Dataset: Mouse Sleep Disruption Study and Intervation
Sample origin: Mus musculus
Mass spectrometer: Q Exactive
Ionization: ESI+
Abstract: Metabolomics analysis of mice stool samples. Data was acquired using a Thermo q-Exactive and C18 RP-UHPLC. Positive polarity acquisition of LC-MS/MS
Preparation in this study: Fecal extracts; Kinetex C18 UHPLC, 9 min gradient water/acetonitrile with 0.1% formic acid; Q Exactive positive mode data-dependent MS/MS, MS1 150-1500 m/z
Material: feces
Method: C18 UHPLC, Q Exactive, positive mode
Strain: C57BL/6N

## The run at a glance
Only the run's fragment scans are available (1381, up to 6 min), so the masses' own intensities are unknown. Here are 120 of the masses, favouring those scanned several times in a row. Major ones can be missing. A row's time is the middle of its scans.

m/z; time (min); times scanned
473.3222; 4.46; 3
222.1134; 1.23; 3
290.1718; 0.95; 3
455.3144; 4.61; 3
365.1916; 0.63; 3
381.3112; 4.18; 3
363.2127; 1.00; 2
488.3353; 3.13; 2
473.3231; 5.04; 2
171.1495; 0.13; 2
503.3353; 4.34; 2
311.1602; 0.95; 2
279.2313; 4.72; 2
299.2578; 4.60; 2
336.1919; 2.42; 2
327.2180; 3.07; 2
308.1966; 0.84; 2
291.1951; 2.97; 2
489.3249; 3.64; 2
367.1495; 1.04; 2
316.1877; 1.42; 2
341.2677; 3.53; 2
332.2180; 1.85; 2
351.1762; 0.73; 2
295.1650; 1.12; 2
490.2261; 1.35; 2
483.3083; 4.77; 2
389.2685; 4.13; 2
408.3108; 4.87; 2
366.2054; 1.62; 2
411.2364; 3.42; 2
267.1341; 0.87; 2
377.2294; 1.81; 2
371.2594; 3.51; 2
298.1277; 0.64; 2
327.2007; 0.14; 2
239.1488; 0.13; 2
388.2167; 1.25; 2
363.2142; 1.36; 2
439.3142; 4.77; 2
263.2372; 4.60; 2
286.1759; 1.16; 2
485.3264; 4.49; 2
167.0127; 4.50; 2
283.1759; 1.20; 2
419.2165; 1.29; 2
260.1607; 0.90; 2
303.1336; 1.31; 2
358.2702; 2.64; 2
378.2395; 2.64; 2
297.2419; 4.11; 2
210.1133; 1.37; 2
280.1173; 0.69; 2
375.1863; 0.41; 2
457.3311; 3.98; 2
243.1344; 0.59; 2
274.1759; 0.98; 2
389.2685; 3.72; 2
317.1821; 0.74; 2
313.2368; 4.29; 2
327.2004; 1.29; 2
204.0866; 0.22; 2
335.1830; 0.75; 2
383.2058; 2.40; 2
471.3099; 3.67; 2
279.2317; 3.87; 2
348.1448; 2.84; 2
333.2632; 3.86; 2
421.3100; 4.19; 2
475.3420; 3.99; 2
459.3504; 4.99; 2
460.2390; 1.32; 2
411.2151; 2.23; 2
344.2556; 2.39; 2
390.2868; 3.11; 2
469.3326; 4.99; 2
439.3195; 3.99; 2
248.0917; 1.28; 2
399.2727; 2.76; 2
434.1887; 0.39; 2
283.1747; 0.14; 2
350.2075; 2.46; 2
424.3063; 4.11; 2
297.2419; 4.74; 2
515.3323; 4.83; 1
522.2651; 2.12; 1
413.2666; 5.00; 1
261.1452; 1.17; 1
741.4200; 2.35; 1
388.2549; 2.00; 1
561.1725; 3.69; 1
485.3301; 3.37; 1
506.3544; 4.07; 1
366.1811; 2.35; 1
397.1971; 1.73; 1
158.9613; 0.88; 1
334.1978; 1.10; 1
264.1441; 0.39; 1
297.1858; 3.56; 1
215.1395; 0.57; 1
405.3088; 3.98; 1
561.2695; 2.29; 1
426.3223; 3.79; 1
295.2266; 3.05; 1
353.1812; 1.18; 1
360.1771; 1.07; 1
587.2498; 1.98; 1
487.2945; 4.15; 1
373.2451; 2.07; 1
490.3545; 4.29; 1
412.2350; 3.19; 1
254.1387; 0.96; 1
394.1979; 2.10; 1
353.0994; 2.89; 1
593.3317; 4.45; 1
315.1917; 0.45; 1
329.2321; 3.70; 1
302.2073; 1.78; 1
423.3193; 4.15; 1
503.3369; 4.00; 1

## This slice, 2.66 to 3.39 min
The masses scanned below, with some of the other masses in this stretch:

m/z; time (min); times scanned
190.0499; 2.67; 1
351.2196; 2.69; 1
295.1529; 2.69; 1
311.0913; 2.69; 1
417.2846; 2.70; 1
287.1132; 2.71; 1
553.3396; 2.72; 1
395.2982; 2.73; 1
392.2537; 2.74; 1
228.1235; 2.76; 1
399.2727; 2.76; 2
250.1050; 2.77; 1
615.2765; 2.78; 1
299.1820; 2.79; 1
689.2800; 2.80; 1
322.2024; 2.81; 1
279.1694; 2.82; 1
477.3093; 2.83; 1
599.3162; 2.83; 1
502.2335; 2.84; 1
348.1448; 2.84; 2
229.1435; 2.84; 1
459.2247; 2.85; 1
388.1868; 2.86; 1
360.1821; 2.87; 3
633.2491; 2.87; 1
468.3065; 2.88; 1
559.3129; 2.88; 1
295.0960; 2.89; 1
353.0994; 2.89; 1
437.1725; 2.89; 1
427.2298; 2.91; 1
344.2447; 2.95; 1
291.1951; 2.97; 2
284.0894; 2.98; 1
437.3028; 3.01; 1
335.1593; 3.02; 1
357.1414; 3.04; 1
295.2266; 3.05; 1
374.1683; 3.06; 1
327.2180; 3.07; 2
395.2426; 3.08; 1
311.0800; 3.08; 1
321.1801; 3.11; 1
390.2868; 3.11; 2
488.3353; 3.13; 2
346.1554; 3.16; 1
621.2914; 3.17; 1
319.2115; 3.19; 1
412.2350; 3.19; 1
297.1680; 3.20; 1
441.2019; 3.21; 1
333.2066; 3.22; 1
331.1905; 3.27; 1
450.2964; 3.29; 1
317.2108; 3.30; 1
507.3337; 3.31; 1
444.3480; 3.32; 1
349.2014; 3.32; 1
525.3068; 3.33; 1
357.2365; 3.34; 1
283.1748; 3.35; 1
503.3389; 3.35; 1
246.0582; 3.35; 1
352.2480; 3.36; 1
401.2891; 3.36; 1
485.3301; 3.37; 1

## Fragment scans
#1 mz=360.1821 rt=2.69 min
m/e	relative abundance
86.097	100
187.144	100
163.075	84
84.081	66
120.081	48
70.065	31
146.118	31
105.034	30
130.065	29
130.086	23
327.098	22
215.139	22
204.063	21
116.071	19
Tentative composition C20H26NO5+. A better scan would help confirm this. (p = 0.54).
Annotated peaks:
  163.075 = C10H11O2+
  105.034 = C7H5O+

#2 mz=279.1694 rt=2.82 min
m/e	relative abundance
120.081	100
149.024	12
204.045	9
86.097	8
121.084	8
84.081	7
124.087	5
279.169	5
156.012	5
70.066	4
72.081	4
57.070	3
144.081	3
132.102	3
Ion C15H23N2O3+, likely [M+H]+ of C15H22N2O3; structure open. (p = 0.90). Class: Carboxylic acids and derivatives.
Annotated peaks:
  279.169 = precursor
  149.024 = C8H5O3+
  86.097 = C5H12N+
  84.081 = C5H10N+
Candidates for C15H22N2O3 [M+H]+, with the chance of each:
  H-Leu-Phe-OH, CC(C)CC(N)C(=O)NC(Cc1ccccc1)C(=O)O, p=12%
  H-Phe-Leu-OH, CC(C)CC(NC(=O)C(N)Cc1ccccc1)C(=O)O, p=6%
  H-Ile-Phe, CCC(C)C(N)C(=O)NC(Cc1ccccc1)C(=O)O, p=5%
  Phenylalanylisoleucine, CCC(C)C(NC(=O)C(N)Cc1ccccc1)C(=O)O, p=3%
  other, p=74%

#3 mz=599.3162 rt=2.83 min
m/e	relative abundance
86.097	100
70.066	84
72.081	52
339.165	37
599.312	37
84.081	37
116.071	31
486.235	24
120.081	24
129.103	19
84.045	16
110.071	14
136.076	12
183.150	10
Ion C28H44N6NaO7+, likely [M+Na]+ of C28H44N6O7; structure open. (p = 0.88). Class: Polypeptides. A better scan would help confirm this.
Annotated peaks:
  599.312 = precursor
  183.150 = C10H19N2O+
  136.076 = C8H10NO+
  116.071 = C5H10NO2+
  110.071 = C5H8N3+
  86.097 = C5H12N+
  84.081 = C5H10N+
  84.045 = C4H6NO+
  72.081 = C4H10N+
  70.066 = C4H8N+

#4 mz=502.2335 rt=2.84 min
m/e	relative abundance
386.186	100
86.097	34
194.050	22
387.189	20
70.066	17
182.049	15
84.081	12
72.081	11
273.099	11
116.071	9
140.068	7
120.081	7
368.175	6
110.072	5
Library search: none. No formula scored well. Small ions: 116.071 C5H10NO2+, 86.097 C5H12N+, 84.081 C5H10N+, 72.081 C4H10N+, 70.066 C4H8N+. Often a marker: 86.097 (leucine or isoleucine immonium), 70.066 (proline immonium); isomers are possible.

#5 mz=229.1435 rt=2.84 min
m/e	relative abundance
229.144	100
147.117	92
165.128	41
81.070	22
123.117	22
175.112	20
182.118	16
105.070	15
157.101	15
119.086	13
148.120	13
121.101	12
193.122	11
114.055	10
Likely the lipid FA 12:2;O2 (C12H20O4, [M+H]+). (p = 0.77).
Annotated peaks:
  229.144 = precursor
  193.122 = C12H17O2+
  175.112 = C12H15O+
  165.128 = C11H17O+
  157.101 = C12H13+
  147.117 = C11H15+
  123.117 = C9H15+
  121.101 = C9H13+
  119.086 = C9H11+
  105.070 = C8H9+
  81.070 = C6H9+

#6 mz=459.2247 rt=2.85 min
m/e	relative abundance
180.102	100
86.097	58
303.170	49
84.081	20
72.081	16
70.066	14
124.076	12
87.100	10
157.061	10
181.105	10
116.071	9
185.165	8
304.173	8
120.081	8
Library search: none. No formula scored well. Small ions: 157.061 C6H9N2O3+, 116.071 C5H10NO2+, 86.097 C5H12N+, 84.081 C5H10N+, 72.081 C4H10N+, 70.066 C4H8N+. Often a marker: 86.097 (leucine or isoleucine immonium), 84.081 (lysine or pipecolate immonium); isomers are possible.

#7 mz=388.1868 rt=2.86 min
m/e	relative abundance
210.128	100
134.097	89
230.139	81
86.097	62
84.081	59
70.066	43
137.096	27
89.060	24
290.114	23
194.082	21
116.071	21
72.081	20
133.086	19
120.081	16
Tentative composition C20H26N3O5+. This ion alone may not settle the call. (p = 0.53).
Annotated peaks:
  290.114 = C14H16N3O4+
  230.139 = C11H20NO4+
  210.128 = C15H16N+
  194.082 = C10H12NO3+
  137.096 = C9H13O+
  134.097 = C9H12N+
  116.071 = C5H10NO2+
  86.097 = C5H12N+
  84.081 = C5H10N+
  72.081 = C4H10N+
  70.066 = C4H8N+

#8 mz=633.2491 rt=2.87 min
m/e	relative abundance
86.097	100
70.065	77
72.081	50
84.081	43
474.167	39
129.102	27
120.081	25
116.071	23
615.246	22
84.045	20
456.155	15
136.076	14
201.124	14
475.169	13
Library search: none. No formula scored well. Small ions: 136.076 C8H10NO+, 116.071 C5H10NO2+, 86.097 C5H12N+, 84.081 C5H10N+, 84.045 C4H6NO+, 72.081 C4H10N+, 70.065 C4H8N+. Often a marker: 86.097 (leucine or isoleucine immonium), 84.081 (lysine or pipecolate immonium), 84.045 (glutamate or glutamine fragment); isomers are possible.

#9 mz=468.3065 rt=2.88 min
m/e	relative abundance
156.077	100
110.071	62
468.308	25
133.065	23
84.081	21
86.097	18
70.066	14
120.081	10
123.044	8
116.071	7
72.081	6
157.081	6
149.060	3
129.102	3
Tentative composition C24H42N3O6+. A better scan would help confirm this. (p = 0.75).
Annotated peaks:
  468.308 = precursor
  156.077 = C6H10N3O2+
  133.065 = C9H9O+
  123.044 = C7H7O2+
  116.071 = C5H10NO2+
  110.071 = C5H8N3+
  86.097 = C5H12N+
  84.081 = C5H10N+
  72.081 = C4H10N+
  70.066 = C4H8N+

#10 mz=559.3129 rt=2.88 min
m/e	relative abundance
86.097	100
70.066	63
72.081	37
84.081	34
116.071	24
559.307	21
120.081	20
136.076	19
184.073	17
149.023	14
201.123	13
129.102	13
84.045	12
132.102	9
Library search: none. No formula scored well. Small ions: 116.071 C5H10NO2+, 86.097 C5H12N+, 84.081 C5H10N+, 84.045 C4H6NO+, 72.081 C4H10N+, 70.066 C4H8N+. Often a marker: 84.081 (lysine or pipecolate immonium), 70.066 (proline immonium); isomers are possible.

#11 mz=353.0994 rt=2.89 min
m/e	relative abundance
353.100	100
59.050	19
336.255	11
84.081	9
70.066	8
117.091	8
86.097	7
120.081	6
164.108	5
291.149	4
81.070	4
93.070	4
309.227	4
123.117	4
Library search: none. No formula scored well. Small ions: 164.108 C10H14NO+, 123.117 C9H15+, 93.070 C7H9+, 86.097 C5H12N+, 84.081 C5H10N+, 81.070 C6H9+, 70.066 C4H8N+, 59.050 C3H7O+. Often a marker: 86.097 (leucine or isoleucine immonium), 84.081 (lysine or pipecolate immonium), 70.066 (proline immonium); isomers are possible.

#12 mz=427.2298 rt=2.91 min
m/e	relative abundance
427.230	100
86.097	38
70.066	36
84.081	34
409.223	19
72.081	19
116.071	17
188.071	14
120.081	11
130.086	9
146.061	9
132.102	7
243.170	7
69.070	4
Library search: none. No formula scored well. Small ions: 116.071 C5H10NO2+, 86.097 C5H12N+, 84.081 C5H10N+, 72.081 C4H10N+, 70.066 C4H8N+, 69.070 C5H9+. Often a marker: 86.097 (leucine or isoleucine immonium), 84.081 (lysine or pipecolate immonium), 70.066 (proline immonium); isomers are possible.

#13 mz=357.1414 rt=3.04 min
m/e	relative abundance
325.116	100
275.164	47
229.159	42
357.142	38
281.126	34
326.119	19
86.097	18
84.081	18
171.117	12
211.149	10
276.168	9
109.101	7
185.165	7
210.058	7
Ion C17H22N2NaO5+, likely [M+Na]+ of C17H22N2O5; structure open. This ion alone may not settle the call. (p = 0.92).
Annotated peaks:
  357.142 = precursor
  325.116 = C16H18N2NaO4+
  281.126 = C15H18N2NaO2+
  229.159 = C16H21O+
  211.149 = C16H19+
  171.117 = C13H15+
  109.101 = C8H13+
  86.097 = C5H12N+
  84.081 = C5H10N+

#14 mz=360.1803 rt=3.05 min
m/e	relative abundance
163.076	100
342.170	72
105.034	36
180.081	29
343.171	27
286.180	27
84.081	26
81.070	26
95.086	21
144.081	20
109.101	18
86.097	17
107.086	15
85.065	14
Tentative composition C20H26NO5+. (p = 0.80).
Annotated peaks:
  342.170 = C20H24NO4+
  286.180 = C18H24NO2+
  180.081 = C13H10N+
  163.076 = C10H11O2+
  144.081 = C10H10N+
  109.101 = C8H13+
  107.086 = C8H11+
  105.034 = C7H5O+
  95.086 = C7H11+
  86.097 = C5H12N+
  85.065 = C5H9O+
  84.081 = C5H10N+
  81.070 = C6H9+

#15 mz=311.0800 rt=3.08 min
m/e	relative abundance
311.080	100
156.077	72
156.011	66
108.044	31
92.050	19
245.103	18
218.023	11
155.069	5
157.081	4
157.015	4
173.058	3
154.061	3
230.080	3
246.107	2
Putatively Sulfadimethoxine (C12H14N4O4S, [M+H]+): O(C)c1nc(NS(=O)(=O)c2ccc(N)cc2)cc(OC)n1 Could also be Sulfadoxine (COc1ncnc(NS(=O)(=O)c2ccc(N)cc2)c1OC). Compound class: Benzenoids / Benzene and substituted derivatives.
Annotated peaks:
  311.080 = precursor
  245.103 = C12H13N4O2+
  218.023 = C6H8N3O4S+
  156.077 = C6H10N3O2+
  156.011 = C6H6NO2S+
  154.061 = C6H8N3O2+
  108.044 = C6H6NO+
  92.050 = C6H6N+

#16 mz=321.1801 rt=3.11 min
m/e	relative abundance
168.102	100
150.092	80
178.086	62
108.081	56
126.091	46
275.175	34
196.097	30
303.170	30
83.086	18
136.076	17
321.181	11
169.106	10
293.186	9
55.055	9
Ion C17H25N2O4+, likely [M+H]+ of C17H24N2O4; structure open. (p = 0.92).
Annotated peaks:
  321.181 = precursor
  303.170 = C17H23N2O3+
  293.186 = C16H25N2O3+
  275.175 = C16H23N2O2+
  196.097 = C10H14NO3+
  178.086 = C10H12NO2+
  168.102 = C9H14NO2+
  150.092 = C9H12NO+
  136.076 = C8H10NO+
  126.091 = C7H12NO+
  108.081 = C7H10N+
  83.086 = C6H11+
  55.055 = C4H7+

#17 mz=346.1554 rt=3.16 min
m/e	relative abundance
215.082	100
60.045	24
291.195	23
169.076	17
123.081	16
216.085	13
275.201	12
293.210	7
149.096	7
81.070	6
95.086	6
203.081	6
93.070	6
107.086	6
Ion C21H20N3O2+, likely [M+H]+ of C21H19N3O2; structure open. (p = 0.97).
Annotated peaks:
  215.082 = C12H11N2O2+
  203.081 = C11H11N2O2+
  169.076 = C11H9N2+
  149.096 = C10H13O+
  123.081 = C8H11O+
  107.086 = C8H11+
  95.086 = C7H11+
  93.070 = C7H9+
  81.070 = C6H9+
  60.045 = C2H6NO+
Candidates for C21H19N3O2 [M+H]+, with the chance of each:
  O=C(O)C1Cc2c([nH]c3ccccc23)C(Cc2c[nH]c3ccccc23)N1, p=48%
  O=C(O)C1Cc2c([nH]c3ccccc23)C(Cc2cc3ccccc3[nH]2)N1, p=7%
  O=C1NC(Cc2c[nH]c3ccccc23)C(=O)N2Cc3ccccc3CC12, p=3%
  other, p=42%

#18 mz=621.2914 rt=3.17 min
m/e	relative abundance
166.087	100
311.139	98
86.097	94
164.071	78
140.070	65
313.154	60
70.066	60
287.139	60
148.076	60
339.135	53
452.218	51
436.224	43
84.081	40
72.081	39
Ion C33H41N4O8+, likely [M+H]+ of C33H40N4O8; structure open. (p = 0.95). Class: Tetrapyrroles and derivatives.
Annotated peaks:
  452.218 = C25H30N3O5+
  436.224 = C25H30N3O4+
  339.135 = C19H19N2O4+
  313.154 = C18H21N2O3+
  311.139 = C18H19N2O3+
  287.139 = C16H19N2O3+
  166.087 = C9H12NO2+
  164.071 = C9H10NO2+
  148.076 = C9H10NO+
  140.070 = C7H10NO2+
  86.097 = C5H12N+
  84.081 = C5H10N+
  72.081 = C4H10N+
  70.066 = C4H8N+

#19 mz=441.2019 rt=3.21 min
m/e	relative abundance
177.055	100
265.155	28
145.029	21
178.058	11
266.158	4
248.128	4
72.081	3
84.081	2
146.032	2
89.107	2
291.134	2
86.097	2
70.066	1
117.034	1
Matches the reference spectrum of Diferuloyl putrescine. Formula C24H28N2O6, ion [M+H]+, structure COc1cc(C=CC(=O)NCCCCNC(=O)C=Cc2ccc(O)c(OC)c2)ccc1O. (Phenols).
Annotated peaks:
  291.134 = C15H19N2O4+ (piece *C(=O)NCCCCNC(=O)C=Cc1ccc(O)c(OC)c1)
  265.155 = C14H21N2O3+ (piece *NCCCCNC(=O)C=Cc1ccc(O)c(OC)c1)
  248.128 = C14H18NO3+ (piece *CCCCNC(=O)C=Cc1ccc(O)c(OC)c1)
  177.055 = C10H9O3+ feruloyl acylium
  145.029 = C9H5O2+
  117.034 = C8H5O+

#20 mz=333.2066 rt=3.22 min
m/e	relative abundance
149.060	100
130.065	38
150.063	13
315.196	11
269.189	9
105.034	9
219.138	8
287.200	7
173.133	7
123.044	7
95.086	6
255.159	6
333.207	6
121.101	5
Composition C20H29O4+; not identified further. (p = 0.98).
Annotated peaks:
  333.207 = precursor
  315.196 = C20H27O3+
  287.200 = C19H27O2+
  269.189 = C19H25O+
  255.159 = C14H23O4+
  219.138 = C14H19O2+
  173.133 = C13H17+
  149.060 = C9H9O2+
  123.044 = C7H7O2+
  121.101 = C9H13+
  105.034 = C7H5O+
  95.086 = C7H11+

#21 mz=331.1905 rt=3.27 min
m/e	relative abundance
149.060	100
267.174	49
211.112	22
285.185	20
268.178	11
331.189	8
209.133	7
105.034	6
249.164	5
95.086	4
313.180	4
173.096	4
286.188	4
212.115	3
Composition C20H27O4+; not identified further. (p = 0.99).
Annotated peaks:
  331.189 = precursor
  313.180 = C20H25O3+
  285.185 = C19H25O2+
  267.174 = C19H23O+
  249.164 = C19H21+
  211.112 = C15H15O+
  209.133 = C16H17+
  173.096 = C12H13O+
  149.060 = C9H9O2+
  105.034 = C7H5O+
  95.086 = C7H11+

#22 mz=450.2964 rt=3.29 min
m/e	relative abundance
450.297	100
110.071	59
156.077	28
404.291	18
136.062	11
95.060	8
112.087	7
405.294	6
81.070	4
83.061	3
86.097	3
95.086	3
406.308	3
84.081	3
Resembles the [M+H]+ spectrum of FA 18:2 amide of histidine (m/z 418.3064); the precursor differs by +O2. (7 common, 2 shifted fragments) Ion C24H40N3O5+, neutral C24H39N3O5. The scaffold is a hypothesis.
Annotated peaks:
  450.297 = precursor
  404.291 = C23H38N3O3+
  156.077 = C6H10N3O2+
  112.087 = C5H10N3+
  110.071 = C5H8N3+
  95.086 = C7H11+
  95.060 = C5H7N2+
  83.061 = C4H7N2+
  81.070 = C6H9+

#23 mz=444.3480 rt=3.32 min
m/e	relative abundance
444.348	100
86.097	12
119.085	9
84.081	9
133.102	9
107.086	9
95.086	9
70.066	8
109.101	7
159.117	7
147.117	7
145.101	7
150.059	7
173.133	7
Tentative composition C28H46NO3+. (p = 0.72).
Annotated peaks:
  444.348 = precursor
  173.133 = C13H17+
  159.117 = C12H15+
  147.117 = C11H15+
  145.101 = C11H13+
  133.102 = C10H13+
  119.085 = C9H11+
  109.101 = C8H13+
  107.086 = C8H11+
  95.086 = C7H11+
  86.097 = C5H12N+
  84.081 = C5H10N+
  70.066 = C4H8N+

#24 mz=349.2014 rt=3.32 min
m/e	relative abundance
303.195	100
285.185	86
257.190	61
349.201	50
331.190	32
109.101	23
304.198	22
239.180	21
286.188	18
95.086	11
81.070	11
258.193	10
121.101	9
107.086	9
Ion C20H29O5+, likely [M+H]+ of C20H28O5; structure open. (p = 0.99).
Annotated peaks:
  349.201 = precursor
  331.190 = C20H27O4+
  303.195 = C19H27O3+
  285.185 = C19H25O2+
  257.190 = C18H25O+
  239.180 = C18H23+
  121.101 = C9H13+
  109.101 = C8H13+
  107.086 = C8H11+
  95.086 = C7H11+
  81.070 = C6H9+
Candidates for C20H28O5 [M+H]+, with the chance of each:
  Gibberellin A53, C=C1CC23CC1(O)CCC2C1(C)CCCC(C)(C(=O)O)C1C3C(=O)O, p=9%
  C=C1CC23CC1CCC2C1(CO)CCCC(C)(C(=O)O)C1C3C(=O)O, p=7%
  C=C1CC2(C=O)CC1CCC2C1(C)CCCC(C)(C(=O)O)C1C(=O)O, p=3%
  other, p=81%

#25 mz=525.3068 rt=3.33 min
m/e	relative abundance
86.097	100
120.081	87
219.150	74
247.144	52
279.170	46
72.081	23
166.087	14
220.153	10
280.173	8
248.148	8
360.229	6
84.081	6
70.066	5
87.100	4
Ion C29H41N4O5+, likely [M+H]+ of C29H40N4O5; structure open. (p = 0.99).
Annotated peaks:
  360.229 = C20H30N3O3+
  279.170 = C15H23N2O3+
  247.144 = C14H19N2O2+
  219.150 = C13H19N2O+
  166.087 = C9H12NO2+
  86.097 = C5H12N+
  84.081 = C5H10N+
  72.081 = C4H10N+
  70.066 = C4H8N+
Candidates for C29H40N4O5 [M+H]+, with the chance of each:
  CC(C)CC(NC(=O)C(NC(=O)C(N)Cc1ccccc1)C(C)C)C(=O)NC(Cc1ccccc1)C(=O)O (in silico), p=18%
  CCC(C)C(NC(=O)C(NC(=O)C(N)Cc1ccccc1)C(C)C)C(=O)NC(Cc1ccccc1)C(=O)O (in silico), p=5%
  other, p=77%

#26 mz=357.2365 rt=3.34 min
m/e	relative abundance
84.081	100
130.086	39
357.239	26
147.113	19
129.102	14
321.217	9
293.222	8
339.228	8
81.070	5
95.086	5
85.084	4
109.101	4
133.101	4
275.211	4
Level 3: related to FA 12:2 amide of lysine, with +O2 (+31.9898 Da). (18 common, 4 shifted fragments) Formula C18H32N2O5, [M+H]+. Likely change: two more oxygens. The scaffold is a hypothesis.
Annotated peaks:
  357.239 = precursor
  339.228 = C18H31N2O4+
  321.217 = C18H29N2O3+
  147.113 = C6H15N2O2+
  133.101 = C10H13+
  109.101 = C8H13+
  95.086 = C7H11+
  84.081 = C5H10N+
  81.070 = C6H9+

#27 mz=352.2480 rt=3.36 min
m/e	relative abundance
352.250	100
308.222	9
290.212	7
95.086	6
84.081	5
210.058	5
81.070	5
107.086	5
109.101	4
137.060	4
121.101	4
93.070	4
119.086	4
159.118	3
Tentative composition C20H34NO4+. (p = 0.80).
Annotated peaks:
  352.250 = precursor
  308.222 = C18H30NO3+
  290.212 = C18H28NO2+
  159.118 = C12H15+
  137.060 = C8H9O2+
  121.101 = C9H13+
  119.086 = C9H11+
  109.101 = C8H13+
  107.086 = C8H11+
  95.086 = C7H11+
  93.070 = C7H9+
  84.081 = C5H10N+
  81.070 = C6H9+

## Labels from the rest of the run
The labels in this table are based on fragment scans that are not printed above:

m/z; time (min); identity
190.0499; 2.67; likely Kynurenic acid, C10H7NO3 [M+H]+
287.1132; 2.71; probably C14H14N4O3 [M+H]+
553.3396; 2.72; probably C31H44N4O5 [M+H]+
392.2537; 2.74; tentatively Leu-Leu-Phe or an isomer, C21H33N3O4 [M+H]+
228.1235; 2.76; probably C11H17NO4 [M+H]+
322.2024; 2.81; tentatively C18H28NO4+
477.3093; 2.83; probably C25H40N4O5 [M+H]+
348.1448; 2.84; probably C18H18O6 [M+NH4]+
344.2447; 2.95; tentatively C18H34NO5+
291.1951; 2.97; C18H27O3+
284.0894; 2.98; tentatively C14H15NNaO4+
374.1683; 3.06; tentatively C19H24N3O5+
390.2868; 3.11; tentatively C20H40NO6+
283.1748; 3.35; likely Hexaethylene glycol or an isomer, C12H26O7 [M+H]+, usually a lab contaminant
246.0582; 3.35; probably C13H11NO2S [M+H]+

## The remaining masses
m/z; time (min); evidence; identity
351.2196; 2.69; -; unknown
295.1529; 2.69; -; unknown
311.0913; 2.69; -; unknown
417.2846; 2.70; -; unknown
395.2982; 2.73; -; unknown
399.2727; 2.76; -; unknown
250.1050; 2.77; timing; probably [M+Na]+ of the molecule that gives 228.1235 (C11H17NO4)
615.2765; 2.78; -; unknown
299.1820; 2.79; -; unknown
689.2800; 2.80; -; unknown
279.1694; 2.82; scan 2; probably C15H22N2O3 [M+H]+
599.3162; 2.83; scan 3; probably C28H44N6O7 [M+Na]+
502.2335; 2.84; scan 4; unknown
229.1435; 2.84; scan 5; likely FA 12:2;O2, C12H20O4 [M+H]+
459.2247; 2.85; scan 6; unknown
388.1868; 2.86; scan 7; tentatively C20H26N3O5+
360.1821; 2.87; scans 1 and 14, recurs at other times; tentatively C20H26NO5+ (perhaps background, or a peak's tail)
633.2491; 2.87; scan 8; unknown
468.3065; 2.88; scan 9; tentatively C24H42N3O6+
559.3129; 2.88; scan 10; unknown
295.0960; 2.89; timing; probably [M+H-2H2O]+ of the molecule that gives 348.1448 (C18H18O6)
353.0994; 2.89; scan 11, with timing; probably [M+Na]+ of the molecule that gives 348.1448 (C18H18O6)
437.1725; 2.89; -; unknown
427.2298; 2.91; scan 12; unknown
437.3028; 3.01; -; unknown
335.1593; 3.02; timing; probably [M+H]+ of the molecule that gives 357.1414 (C17H22N2O5)
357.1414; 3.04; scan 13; probably C17H22N2O5 [M+Na]+
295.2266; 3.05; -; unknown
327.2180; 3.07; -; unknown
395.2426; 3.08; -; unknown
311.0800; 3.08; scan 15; putatively Sulfadimethoxine or an isomer, C12H14N4O4S [M+H]+, often an added standard
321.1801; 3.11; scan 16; probably C17H24N2O4 [M+H]+
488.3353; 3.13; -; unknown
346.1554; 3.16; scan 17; probably C21H19N3O2 [M+H]+
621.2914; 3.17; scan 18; probably C33H40N4O8 [M+H]+
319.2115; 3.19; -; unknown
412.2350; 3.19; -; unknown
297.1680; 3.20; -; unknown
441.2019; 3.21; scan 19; putatively Diferuloyl putrescine, C24H28N2O6 [M+H]+
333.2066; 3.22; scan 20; C20H29O4+
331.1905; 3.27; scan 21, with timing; probably [M+H-H2O]+ of the molecule that gives 349.2014 (C20H28O5)
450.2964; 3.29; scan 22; probably C24H39N3O5 [M+H]+
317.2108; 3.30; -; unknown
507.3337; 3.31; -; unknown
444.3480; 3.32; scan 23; tentatively C28H46NO3+
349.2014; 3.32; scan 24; probably C20H28O5 [M+H]+
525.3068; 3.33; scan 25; probably C29H40N4O5 [M+H]+
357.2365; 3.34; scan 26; probably C18H32N2O5 [M+H]+
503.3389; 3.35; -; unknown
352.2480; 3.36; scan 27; tentatively C20H34NO4+
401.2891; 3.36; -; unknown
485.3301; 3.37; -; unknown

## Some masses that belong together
- At 2.76 min, 2 masses probably come from one molecule, C11H17NO4: 228.1235 [M+H]+ and 250.1050 [M+Na]+.
- At 2.84 min, 3 masses probably come from one molecule, C18H18O6: 348.1448 [M+NH4]+, 353.0994 [M+Na]+ and 295.0960 [M+H-2H2O]+.
- At 3.04 min, 2 masses probably come from one molecule, C17H22N2O5: 357.1414 [M+Na]+ and 335.1593 [M+H]+.
- At 3.32 min, 2 masses probably come from one molecule, C20H28O5: 349.2014 [M+H]+ and 331.1905 [M+H-H2O]+.